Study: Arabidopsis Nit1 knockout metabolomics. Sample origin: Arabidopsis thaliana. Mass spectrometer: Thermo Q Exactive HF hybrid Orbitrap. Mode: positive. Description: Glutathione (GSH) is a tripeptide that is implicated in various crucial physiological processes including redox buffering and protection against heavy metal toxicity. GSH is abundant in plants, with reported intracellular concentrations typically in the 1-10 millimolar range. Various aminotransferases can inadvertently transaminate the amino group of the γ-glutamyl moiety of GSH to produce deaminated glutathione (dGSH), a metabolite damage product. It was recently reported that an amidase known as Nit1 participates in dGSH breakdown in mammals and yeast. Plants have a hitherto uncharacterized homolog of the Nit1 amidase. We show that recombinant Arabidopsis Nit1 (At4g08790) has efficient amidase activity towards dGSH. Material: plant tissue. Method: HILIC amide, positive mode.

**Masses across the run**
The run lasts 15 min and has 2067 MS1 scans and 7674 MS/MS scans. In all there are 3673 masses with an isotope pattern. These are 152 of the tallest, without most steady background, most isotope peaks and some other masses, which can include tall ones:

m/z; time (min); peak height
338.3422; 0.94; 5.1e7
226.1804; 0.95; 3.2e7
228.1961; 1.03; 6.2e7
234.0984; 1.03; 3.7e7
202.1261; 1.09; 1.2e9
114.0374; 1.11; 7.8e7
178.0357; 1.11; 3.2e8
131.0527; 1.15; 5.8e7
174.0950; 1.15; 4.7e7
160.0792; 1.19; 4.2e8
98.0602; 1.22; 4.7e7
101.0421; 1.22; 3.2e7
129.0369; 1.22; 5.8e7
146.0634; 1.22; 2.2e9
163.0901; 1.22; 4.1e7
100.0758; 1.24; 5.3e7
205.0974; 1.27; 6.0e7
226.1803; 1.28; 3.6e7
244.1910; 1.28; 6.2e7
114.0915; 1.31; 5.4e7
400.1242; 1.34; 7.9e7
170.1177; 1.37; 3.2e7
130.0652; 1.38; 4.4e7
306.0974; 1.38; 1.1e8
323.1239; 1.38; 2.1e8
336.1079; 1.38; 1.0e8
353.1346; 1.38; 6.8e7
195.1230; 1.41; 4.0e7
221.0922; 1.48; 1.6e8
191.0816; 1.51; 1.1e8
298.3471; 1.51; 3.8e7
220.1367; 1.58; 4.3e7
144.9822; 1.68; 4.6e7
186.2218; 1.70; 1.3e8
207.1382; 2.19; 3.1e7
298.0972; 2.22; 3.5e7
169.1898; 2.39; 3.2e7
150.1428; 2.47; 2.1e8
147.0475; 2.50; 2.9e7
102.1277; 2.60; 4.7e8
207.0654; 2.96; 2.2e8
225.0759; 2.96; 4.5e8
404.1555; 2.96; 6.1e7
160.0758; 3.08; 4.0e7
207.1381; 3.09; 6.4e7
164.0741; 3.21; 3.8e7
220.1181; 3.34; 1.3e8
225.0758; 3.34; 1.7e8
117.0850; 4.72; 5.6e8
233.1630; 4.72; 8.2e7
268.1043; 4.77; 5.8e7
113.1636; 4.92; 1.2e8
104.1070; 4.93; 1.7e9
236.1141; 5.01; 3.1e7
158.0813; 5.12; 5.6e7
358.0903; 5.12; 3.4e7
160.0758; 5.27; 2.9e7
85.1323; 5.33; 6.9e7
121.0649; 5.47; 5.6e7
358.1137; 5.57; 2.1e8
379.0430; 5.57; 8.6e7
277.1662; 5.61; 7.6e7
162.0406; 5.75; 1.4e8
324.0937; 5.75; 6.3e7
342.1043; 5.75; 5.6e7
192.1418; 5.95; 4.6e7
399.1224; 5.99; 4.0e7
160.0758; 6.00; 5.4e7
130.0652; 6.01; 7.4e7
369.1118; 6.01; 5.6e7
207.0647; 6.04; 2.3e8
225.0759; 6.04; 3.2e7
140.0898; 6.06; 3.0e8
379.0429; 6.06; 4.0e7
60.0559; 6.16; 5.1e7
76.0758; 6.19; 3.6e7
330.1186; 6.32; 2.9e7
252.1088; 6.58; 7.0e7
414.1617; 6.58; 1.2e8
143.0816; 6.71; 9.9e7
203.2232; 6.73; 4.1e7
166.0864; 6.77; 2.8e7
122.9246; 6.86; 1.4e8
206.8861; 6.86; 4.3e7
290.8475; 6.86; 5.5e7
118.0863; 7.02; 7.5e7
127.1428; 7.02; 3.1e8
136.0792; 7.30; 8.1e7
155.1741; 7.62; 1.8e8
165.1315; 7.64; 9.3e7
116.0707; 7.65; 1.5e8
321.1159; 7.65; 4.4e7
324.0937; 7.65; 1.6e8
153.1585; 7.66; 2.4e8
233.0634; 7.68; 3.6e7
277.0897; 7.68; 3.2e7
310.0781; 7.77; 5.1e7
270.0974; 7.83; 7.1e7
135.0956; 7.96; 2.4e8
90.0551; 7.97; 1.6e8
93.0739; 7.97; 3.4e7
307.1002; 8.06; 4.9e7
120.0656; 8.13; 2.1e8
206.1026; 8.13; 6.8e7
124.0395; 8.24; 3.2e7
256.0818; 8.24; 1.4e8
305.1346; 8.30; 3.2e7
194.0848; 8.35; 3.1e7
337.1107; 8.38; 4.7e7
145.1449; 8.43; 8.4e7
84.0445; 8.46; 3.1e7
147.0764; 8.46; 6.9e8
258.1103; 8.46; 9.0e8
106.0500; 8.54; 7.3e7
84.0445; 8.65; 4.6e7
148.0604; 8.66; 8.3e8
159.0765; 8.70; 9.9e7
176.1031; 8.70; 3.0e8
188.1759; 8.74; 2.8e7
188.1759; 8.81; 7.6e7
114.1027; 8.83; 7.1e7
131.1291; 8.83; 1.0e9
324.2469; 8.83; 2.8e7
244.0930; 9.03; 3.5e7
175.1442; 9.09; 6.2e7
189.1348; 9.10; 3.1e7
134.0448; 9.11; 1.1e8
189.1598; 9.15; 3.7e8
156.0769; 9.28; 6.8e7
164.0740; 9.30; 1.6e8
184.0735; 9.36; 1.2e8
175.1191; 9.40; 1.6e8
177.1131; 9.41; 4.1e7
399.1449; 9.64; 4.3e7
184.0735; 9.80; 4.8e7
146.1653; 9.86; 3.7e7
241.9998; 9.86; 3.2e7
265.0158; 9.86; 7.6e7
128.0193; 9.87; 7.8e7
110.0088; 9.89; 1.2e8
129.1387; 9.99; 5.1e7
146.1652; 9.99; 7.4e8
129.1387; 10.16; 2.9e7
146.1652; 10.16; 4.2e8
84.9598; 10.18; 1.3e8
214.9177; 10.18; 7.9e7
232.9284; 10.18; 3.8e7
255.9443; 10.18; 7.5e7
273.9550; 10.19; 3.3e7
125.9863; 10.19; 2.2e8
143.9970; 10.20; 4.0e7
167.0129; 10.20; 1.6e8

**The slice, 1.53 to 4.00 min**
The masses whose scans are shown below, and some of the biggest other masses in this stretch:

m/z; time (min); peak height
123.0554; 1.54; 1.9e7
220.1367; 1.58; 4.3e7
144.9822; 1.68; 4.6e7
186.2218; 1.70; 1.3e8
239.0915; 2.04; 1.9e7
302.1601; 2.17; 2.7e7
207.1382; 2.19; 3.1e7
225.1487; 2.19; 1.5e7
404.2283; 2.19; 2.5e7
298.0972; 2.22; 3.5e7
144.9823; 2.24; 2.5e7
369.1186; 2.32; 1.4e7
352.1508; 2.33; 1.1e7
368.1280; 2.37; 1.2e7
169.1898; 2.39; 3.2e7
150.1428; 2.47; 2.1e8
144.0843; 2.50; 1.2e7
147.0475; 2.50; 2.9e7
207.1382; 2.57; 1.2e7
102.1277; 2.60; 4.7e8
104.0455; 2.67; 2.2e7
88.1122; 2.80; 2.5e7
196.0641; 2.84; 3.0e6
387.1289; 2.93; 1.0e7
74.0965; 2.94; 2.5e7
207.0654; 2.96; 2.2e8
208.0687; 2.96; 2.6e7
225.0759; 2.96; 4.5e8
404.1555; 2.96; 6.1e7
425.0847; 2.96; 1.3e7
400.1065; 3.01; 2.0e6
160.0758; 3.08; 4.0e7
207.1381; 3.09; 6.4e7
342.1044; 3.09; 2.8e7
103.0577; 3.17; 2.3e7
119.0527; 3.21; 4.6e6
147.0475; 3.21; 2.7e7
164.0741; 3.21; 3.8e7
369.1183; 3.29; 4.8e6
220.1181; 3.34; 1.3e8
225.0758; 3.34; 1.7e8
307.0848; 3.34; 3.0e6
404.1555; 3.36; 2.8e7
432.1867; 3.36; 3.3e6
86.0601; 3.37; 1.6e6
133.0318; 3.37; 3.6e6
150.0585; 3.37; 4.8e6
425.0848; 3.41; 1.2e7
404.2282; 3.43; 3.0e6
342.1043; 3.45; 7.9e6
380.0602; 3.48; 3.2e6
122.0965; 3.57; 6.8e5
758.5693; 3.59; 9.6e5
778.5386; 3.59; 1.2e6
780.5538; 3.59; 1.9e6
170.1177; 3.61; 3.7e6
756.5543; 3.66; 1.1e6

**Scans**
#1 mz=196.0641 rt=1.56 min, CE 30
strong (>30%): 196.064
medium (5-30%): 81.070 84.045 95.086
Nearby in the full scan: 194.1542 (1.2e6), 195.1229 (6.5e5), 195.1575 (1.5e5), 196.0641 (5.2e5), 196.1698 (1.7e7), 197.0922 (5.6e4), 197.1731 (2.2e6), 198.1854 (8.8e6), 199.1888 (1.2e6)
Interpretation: Tentative composition C6H14NO4S+. This scan alone may not settle the call. The spectrum may be mixed.
Peaks: 81.070: C6H9+ | 84.045: C4H6NO+ | 196.064: precursor

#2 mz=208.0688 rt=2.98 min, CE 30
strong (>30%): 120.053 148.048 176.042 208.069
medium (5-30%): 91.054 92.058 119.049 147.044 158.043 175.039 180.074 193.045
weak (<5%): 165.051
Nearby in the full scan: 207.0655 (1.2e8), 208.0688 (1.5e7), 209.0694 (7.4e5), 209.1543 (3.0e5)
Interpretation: Ion formula C11H11O4+; adduct and structure open. The selected precursor is its M+1 isotope peak.

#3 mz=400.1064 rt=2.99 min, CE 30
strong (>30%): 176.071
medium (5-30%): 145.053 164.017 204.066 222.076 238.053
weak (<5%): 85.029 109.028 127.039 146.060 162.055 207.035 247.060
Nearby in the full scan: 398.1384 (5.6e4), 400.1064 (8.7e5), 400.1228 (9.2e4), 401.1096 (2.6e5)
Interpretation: Tentative composition C17H22NO8S+.
Peaks: 164.017: C8H6NOS+ | 176.071: C10H10NO2+ | 204.066: C11H10NO3+ (loss of C6H12O5S) | 222.076: C11H12NO4+ (loss of C6H10O4S) | 238.053: C11H12NO3S+ (loss of C6H10O5)

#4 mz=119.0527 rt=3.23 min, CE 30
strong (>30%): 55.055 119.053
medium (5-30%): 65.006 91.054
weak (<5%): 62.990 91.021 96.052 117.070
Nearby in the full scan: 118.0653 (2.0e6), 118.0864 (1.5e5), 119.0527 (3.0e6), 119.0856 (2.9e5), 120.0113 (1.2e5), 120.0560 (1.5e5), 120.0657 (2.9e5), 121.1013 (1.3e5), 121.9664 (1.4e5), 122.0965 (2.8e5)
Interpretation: Ion C5H11OS+, likely [M+H]+ of C5H10OS; structure open.
Peaks: 55.055: C4H7+ (loss of CH4OS) | 65.006: CH5OS+ (loss of C4H6) | 91.021: C3H7OS+ (loss of C2H4) | 119.053: precursor

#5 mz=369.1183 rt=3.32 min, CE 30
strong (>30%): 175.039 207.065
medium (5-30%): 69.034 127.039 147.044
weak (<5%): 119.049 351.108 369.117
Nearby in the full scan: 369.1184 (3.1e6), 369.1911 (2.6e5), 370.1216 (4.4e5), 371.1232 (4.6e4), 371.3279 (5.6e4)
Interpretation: Tentatively Sinapoylhexoside, COc1cc(C=CC(=O)OC2OC(CO)C(O)C(O)C2O)cc(OC)c1O or a related isomer (C17H22O10, [M+H-H2O]+).
Chance of each structure for C17H22O10 [M+H-H2O]+: Sinapoylhexoside, COc1cc(C=CC(=O)OC2OC(CO)C(O)C(O)C2O)cc(OC)c1O, p=0.28 | COc1cc(C=CC(=O)OC(C=O)C(O)C(O)C(O)CO)cc(OC)c1O, p=0.07 | COc1cc(C=CC(=O)OC2C(O)OC(CO)C(O)C2O)cc(OC)c1O (in silico), p=0.03 | not listed, p=0.62
Peaks: 69.034: C4H5O+ | 119.049: C8H7O+ | 127.039: C6H7O3+ | 147.044: C9H7O2+ | 175.039: C10H7O3+ (loss of C7H14O6) | 207.065: C11H11O4+ (loss of C6H10O5) | 369.117: precursor

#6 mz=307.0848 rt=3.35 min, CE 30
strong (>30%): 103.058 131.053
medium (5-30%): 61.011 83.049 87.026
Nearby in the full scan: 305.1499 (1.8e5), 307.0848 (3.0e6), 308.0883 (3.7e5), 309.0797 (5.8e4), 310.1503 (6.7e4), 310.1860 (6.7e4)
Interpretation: Tentative composition C12H19O7S+.
Peaks: 61.011: C2H5S+ | 83.049: C5H7O+ | 87.026: C4H7S+ | 103.058: C5H11S+ | 131.053: C6H11OS+ (loss of C6H8O6)

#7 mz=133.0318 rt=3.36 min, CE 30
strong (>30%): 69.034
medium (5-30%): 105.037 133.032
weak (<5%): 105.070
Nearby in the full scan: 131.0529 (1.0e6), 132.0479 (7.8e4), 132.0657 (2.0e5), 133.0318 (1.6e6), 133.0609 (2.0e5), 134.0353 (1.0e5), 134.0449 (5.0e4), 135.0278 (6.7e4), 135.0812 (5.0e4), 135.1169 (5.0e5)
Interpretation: Tentative composition C5H9O2S+.
Peaks: 69.034: C4H5O+ (loss of CH4OS) | 105.037: C4H9OS+ (loss of CO) | 133.032: precursor

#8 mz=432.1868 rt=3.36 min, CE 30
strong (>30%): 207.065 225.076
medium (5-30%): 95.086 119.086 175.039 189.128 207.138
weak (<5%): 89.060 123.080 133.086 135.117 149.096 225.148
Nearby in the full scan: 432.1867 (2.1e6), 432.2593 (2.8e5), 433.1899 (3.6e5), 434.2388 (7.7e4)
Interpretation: Ion C19H30NO10+, likely [M+NH4]+ of C19H26O10; structure open.
Chance of each structure for C19H26O10 [M+NH4]+: CCOC1OC(COC(=O)C=Cc2cc(OC)c(O)c(OC)c2)C(O)C(O)C1O (in silico), p=0.14 | CCOC1OC(CO)C(O)C(O)C1OC(=O)C=Cc1cc(OC)c(O)c(OC)c1, p=0.05 | not listed, p=0.81
Peaks: 89.060: C4H9O2+ | 95.086: C7H11+ | 119.086: C9H11+ | 123.080: C8H11O+ | 133.086: C6H13O3+ | 175.039: C10H7O3+ | 189.128: C13H17O+ | 207.065: C11H11O4+ | 207.138: C13H19O2+ | 225.076: C11H13O5+ | 225.148: C13H21O3+

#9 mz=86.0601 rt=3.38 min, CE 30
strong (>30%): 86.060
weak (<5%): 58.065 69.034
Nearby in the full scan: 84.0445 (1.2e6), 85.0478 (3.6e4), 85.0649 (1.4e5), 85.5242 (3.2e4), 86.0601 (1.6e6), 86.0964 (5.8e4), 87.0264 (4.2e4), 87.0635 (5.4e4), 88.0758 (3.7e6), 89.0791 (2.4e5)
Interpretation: Ion C4H8NO+, likely [M+H]+ of C4H7NO; structure open.
Chance of each structure for C4H7NO [M+H]+: 2-Pyrrolidinone, OC1=NCCC1, p=0.17 | Methacrylamide, C=C(C)C(N)=O, p=0.07 | 3-ethylaziridin-2-one, CCC1NC1=O, p=0.05 | 3-iminobutan-2-one, CC(=N)C(C)=O, p=0.04 | not listed, p=0.67
Peaks: 58.065: C3H8N+ (loss of CO) | 69.034: C4H5O+ (loss of NH3) | 86.060: precursor

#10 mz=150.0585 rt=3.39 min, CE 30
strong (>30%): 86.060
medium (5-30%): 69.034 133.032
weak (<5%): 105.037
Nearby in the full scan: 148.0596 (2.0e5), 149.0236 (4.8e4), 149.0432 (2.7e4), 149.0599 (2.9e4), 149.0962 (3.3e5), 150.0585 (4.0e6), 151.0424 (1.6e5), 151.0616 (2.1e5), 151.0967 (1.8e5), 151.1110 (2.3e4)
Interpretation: Ion C5H12NO2S+, likely [M+H]+ of C5H11NO2S; structure open.
Chance of each structure for C5H11NO2S [M+H]+: 4-methylsulfinylbutanamide, CS(=O)CCCC(N)=O, p=0.11 | not listed, p=0.89
Peaks: 69.034: C4H5O+ | 86.060: C4H8NO+ (loss of CH4OS) | 133.032: C5H9O2S+ (loss of NH3)

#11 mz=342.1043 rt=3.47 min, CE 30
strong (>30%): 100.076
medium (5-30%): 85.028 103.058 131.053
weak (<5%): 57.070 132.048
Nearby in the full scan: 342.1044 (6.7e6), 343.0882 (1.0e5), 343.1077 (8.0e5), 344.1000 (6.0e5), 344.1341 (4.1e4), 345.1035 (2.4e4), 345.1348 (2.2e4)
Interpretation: Ion C12H24NO6S2+, likely [M+H]+ of C12H23NO6S2; structure open.
Chance of each structure for C12H23NO6S2 [M+H]+: 4-(methylthio)butyldesulfoglucosinolate, CSCCCCC(=NO)SC1OC(CO)C(O)C(O)C1O, p=0.26 | not listed, p=0.74
Peaks: 85.028: C4H5O2+ | 100.076: C5H10NO+ | 103.058: C5H11S+ | 131.053: C6H11OS+

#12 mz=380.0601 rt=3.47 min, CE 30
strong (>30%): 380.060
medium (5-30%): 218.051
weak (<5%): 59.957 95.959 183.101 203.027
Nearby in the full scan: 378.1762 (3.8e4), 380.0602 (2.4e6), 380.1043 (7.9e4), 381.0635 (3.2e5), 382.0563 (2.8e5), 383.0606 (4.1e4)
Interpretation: Appears at about the same time as scan 11, and the two masses fit one molecule, C12H23NO6S2, as [M+H]+ there and [M+K]+ here. So this ion is probably C12H23KNO6S2+.

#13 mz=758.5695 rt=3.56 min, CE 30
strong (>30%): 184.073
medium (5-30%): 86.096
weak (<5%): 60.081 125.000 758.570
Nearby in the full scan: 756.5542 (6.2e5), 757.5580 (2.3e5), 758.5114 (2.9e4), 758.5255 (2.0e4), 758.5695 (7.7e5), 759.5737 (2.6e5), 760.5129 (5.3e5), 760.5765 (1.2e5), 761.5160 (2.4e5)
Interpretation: Level 3: PC 34:2 | C42H80NO8P | [M+H]+.
Peaks: 86.096: C5H12N+ | 125.000: C2H6O4P+ | 184.073: C5H15NO4P+ | 758.570: precursor

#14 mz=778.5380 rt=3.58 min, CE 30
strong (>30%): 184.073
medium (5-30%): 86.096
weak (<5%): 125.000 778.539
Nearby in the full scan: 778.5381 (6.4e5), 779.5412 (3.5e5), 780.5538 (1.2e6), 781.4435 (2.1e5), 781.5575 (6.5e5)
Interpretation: Tentative composition C42H78NNaO8P+. Another ion of the same compound would help confirm this.
Peaks: 86.096: C5H12N+ | 778.539: precursor

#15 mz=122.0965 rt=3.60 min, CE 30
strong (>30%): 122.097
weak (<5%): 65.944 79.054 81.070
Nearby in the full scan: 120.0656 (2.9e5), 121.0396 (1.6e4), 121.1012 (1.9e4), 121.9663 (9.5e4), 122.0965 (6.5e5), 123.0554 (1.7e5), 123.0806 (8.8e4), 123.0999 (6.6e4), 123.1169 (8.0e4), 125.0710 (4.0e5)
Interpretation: Ion formula C8H12N+; adduct and structure open.
Peaks: 79.054: C6H7+ (loss of C2H5N) | 81.070: C6H9+ (loss of C2H3N) | 122.097: precursor

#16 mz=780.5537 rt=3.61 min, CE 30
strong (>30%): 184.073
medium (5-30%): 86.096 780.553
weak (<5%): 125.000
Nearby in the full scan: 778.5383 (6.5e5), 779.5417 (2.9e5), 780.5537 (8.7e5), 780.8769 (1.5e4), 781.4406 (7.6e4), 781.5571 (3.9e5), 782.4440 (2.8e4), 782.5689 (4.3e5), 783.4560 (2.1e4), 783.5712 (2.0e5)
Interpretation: Appears at about the same time as scan 13, and together they fit one molecule, C42H80NO8P, as [M+H]+ there and [M+Na]+ here. Without that clue: [M+H]+ of PC 36:5, C44H78NO8P (rule-based lipid annotation). Sum composition; the individual chains are not resolved.
Peaks: 86.096: C5H12N+ | 125.000: C2H6O4P+ | 184.073: C5H15NO4P+ | 780.553: precursor

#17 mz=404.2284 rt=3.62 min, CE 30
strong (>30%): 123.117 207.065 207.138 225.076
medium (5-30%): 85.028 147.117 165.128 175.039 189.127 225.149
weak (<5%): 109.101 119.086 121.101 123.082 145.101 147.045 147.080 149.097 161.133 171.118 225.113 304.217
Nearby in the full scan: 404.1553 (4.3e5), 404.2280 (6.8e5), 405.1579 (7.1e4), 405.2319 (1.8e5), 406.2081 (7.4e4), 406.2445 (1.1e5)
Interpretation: Ion C19H34NO8+, likely [M+NH4]+ of C19H30O8; structure open.
Peaks: 85.028: C4H5O2+ | 123.117: C9H15+ | 147.117: C11H15+ | 165.128: C11H17O+ | 175.039: C10H7O3+ | 189.127: C13H17O+ | 207.065: C11H11O4+ | 207.138: C13H19O2+ (loss of C6H15NO6) | 225.149: C13H21O3+ (loss of C6H13NO5)

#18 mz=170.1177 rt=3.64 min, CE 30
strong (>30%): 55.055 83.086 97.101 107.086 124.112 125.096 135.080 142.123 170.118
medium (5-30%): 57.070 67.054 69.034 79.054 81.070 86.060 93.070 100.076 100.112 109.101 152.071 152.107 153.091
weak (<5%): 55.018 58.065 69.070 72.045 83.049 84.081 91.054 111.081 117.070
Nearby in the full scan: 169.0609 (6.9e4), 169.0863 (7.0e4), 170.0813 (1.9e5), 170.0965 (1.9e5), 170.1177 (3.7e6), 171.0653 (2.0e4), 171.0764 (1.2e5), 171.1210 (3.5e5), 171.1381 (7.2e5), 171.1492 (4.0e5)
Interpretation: Ion formula C9H16NO2+; adduct and structure open.
Peaks: 55.018: C3H3O+ (loss of C6H13NO) | 55.055: C4H7+ (loss of C5H9NO2) | 57.070: C4H9+ (loss of C5H7NO2) | 67.054: C5H7+ (loss of C4H9NO2) | 69.034: C4H5O+ (loss of C5H11NO) | 69.070: C5H9+ (loss of C4H7NO2) | 79.054: C6H7+ (loss of C3H9NO2) | 81.070: C6H9+ (loss of C3H7NO2) | 83.086: C6H11+ (loss of C3H5NO2) | 86.060: C4H8NO+ (loss of C5H8O) | 93.070: C7H9+ (loss of C2H7NO2) | 97.101: C7H13+ (loss of C2H3NO2) | 100.076: C5H10NO+ (loss of C4H6O) | 100.112: C6H14N+ (loss of C3H2O2) | 107.086: C8H11+ (loss of CH5NO2) | 109.101: C8H13+ (loss of CH3NO2) | 117.070: C9H9+ (loss of 2 H2O + NH3) | 124.112: C8H14N+ (loss of CH2O2) | 125.096: C8H13O+ (loss of CH3NO) | 135.080: C9H11O+ (loss of H2O + NH3) | 142.123: C8H16NO+ (loss of CO) | 152.107: C9H14NO+ (loss of H2O) | 153.091: C9H13O2+ (loss of NH3) | 170.118: precursor

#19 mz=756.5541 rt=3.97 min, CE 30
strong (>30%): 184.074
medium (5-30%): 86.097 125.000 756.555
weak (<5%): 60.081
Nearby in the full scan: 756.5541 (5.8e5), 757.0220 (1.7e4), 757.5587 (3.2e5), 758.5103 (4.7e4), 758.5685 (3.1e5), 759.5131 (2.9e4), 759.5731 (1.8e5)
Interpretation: Lipid PC 34:3 (C42H78NO8P, [M+H]+); chains and positions are not fixed.
Peaks: 86.097: C5H12N+ | 125.000: C2H6O4P+ | 184.074: C5H15NO4P+ | 756.555: precursor

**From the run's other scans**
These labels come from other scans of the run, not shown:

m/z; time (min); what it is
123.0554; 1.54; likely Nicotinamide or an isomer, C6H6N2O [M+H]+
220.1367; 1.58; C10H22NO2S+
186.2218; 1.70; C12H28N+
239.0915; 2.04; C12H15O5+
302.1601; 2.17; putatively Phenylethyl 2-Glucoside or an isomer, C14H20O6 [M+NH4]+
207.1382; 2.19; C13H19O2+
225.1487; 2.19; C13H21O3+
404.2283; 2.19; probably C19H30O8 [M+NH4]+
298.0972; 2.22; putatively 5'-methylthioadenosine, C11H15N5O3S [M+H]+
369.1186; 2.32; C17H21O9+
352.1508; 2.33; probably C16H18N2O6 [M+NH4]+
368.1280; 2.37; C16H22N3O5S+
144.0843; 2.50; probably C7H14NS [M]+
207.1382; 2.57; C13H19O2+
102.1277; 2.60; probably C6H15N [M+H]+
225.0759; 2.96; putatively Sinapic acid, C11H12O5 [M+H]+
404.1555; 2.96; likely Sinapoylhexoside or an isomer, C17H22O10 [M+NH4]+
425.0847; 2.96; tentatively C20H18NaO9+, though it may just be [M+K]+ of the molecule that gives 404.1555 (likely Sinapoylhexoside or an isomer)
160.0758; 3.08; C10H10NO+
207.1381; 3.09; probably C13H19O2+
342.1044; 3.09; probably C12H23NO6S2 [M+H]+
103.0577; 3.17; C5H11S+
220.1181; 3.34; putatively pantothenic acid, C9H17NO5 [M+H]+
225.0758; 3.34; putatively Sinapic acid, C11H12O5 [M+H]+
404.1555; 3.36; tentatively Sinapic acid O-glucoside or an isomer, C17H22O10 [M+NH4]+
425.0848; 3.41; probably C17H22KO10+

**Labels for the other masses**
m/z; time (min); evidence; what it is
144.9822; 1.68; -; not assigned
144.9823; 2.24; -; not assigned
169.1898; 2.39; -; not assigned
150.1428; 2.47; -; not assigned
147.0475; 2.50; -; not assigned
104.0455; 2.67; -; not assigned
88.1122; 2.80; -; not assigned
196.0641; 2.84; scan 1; tentatively C6H14NO4S+ (the spectrum may be mixed)
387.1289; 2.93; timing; probably [M+H]+ of the molecule that gives 404.1555 (likely Sinapoylhexoside or an isomer)
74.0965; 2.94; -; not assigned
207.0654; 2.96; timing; probably [M+H-H2O]+ of the molecule that gives 225.0759 (putatively Sinapic acid)
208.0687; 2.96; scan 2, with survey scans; probably an isotope peak of 207.0654
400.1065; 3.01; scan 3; tentatively C17H22NO8S+
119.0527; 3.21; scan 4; probably C5H10OS [M+H]+
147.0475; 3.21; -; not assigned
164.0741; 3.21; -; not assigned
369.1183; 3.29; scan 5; tentatively Sinapoylhexoside or an isomer, C17H22O10 [M+H-H2O]+
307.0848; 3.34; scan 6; tentatively C12H19O7S+
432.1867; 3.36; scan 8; probably C19H26O10 [M+NH4]+
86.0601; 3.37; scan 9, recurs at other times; probably C4H7NO [M+H]+ (perhaps background, or a peak's tail)
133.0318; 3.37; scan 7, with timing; probably [M+H-NH3]+ of the molecule that gives 150.0585 (C5H11NO2S)
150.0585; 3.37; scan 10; probably C5H11NO2S [M+H]+
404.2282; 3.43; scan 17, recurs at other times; probably C19H30O8 [M+NH4]+ (perhaps background, or a peak's tail)
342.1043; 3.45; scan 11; probably C12H23NO6S2 [M+H]+
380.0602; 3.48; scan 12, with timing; probably [M+K]+ of the molecule that gives 342.1043 (C12H23NO6S2)
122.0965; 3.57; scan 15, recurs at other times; C8H12N+ (perhaps background, or a peak's tail)
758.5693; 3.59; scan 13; PC 34:2, C42H80NO8P [M+H]+
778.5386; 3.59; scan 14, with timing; probably [M+Na]+ of the molecule that gives 756.5543 (PC 34:3)
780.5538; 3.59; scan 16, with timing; PC 36:5, C44H78NO8P [M+H]+, though it may just be [M+Na]+ of the molecule that gives 758.5693 (PC 34:2)
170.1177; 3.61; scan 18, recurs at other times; C9H16NO2+ (perhaps background, or a peak's tail)
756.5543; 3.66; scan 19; PC 34:3, C42H78NO8P [M+H]+

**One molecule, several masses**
- At 2.96 min, 2 masses probably come from one molecule, putatively Sinapic acid (C11H12O5): 225.0759 [M+H]+ and 207.0654 [M+H-H2O]+.
- At 2.96 min, 2 masses probably come from one molecule, likely Sinapoylhexoside or an isomer (C17H22O10): 404.1555 [M+NH4]+ and 387.1289 [M+H]+.
- At 3.37 min, 2 masses probably come from one molecule, C5H11NO2S: 150.0585 [M+H]+ and 133.0318 [M+H-NH3]+.
- At 3.45 min, 2 masses probably come from one molecule, C12H23NO6S2: 342.1043 [M+H]+ and 380.0602 [M+K]+.
- At 3.66 min, 2 masses probably come from one molecule, PC 34:3 (C42H78NO8P): 756.5543 [M+H]+ and 778.5386 [M+Na]+.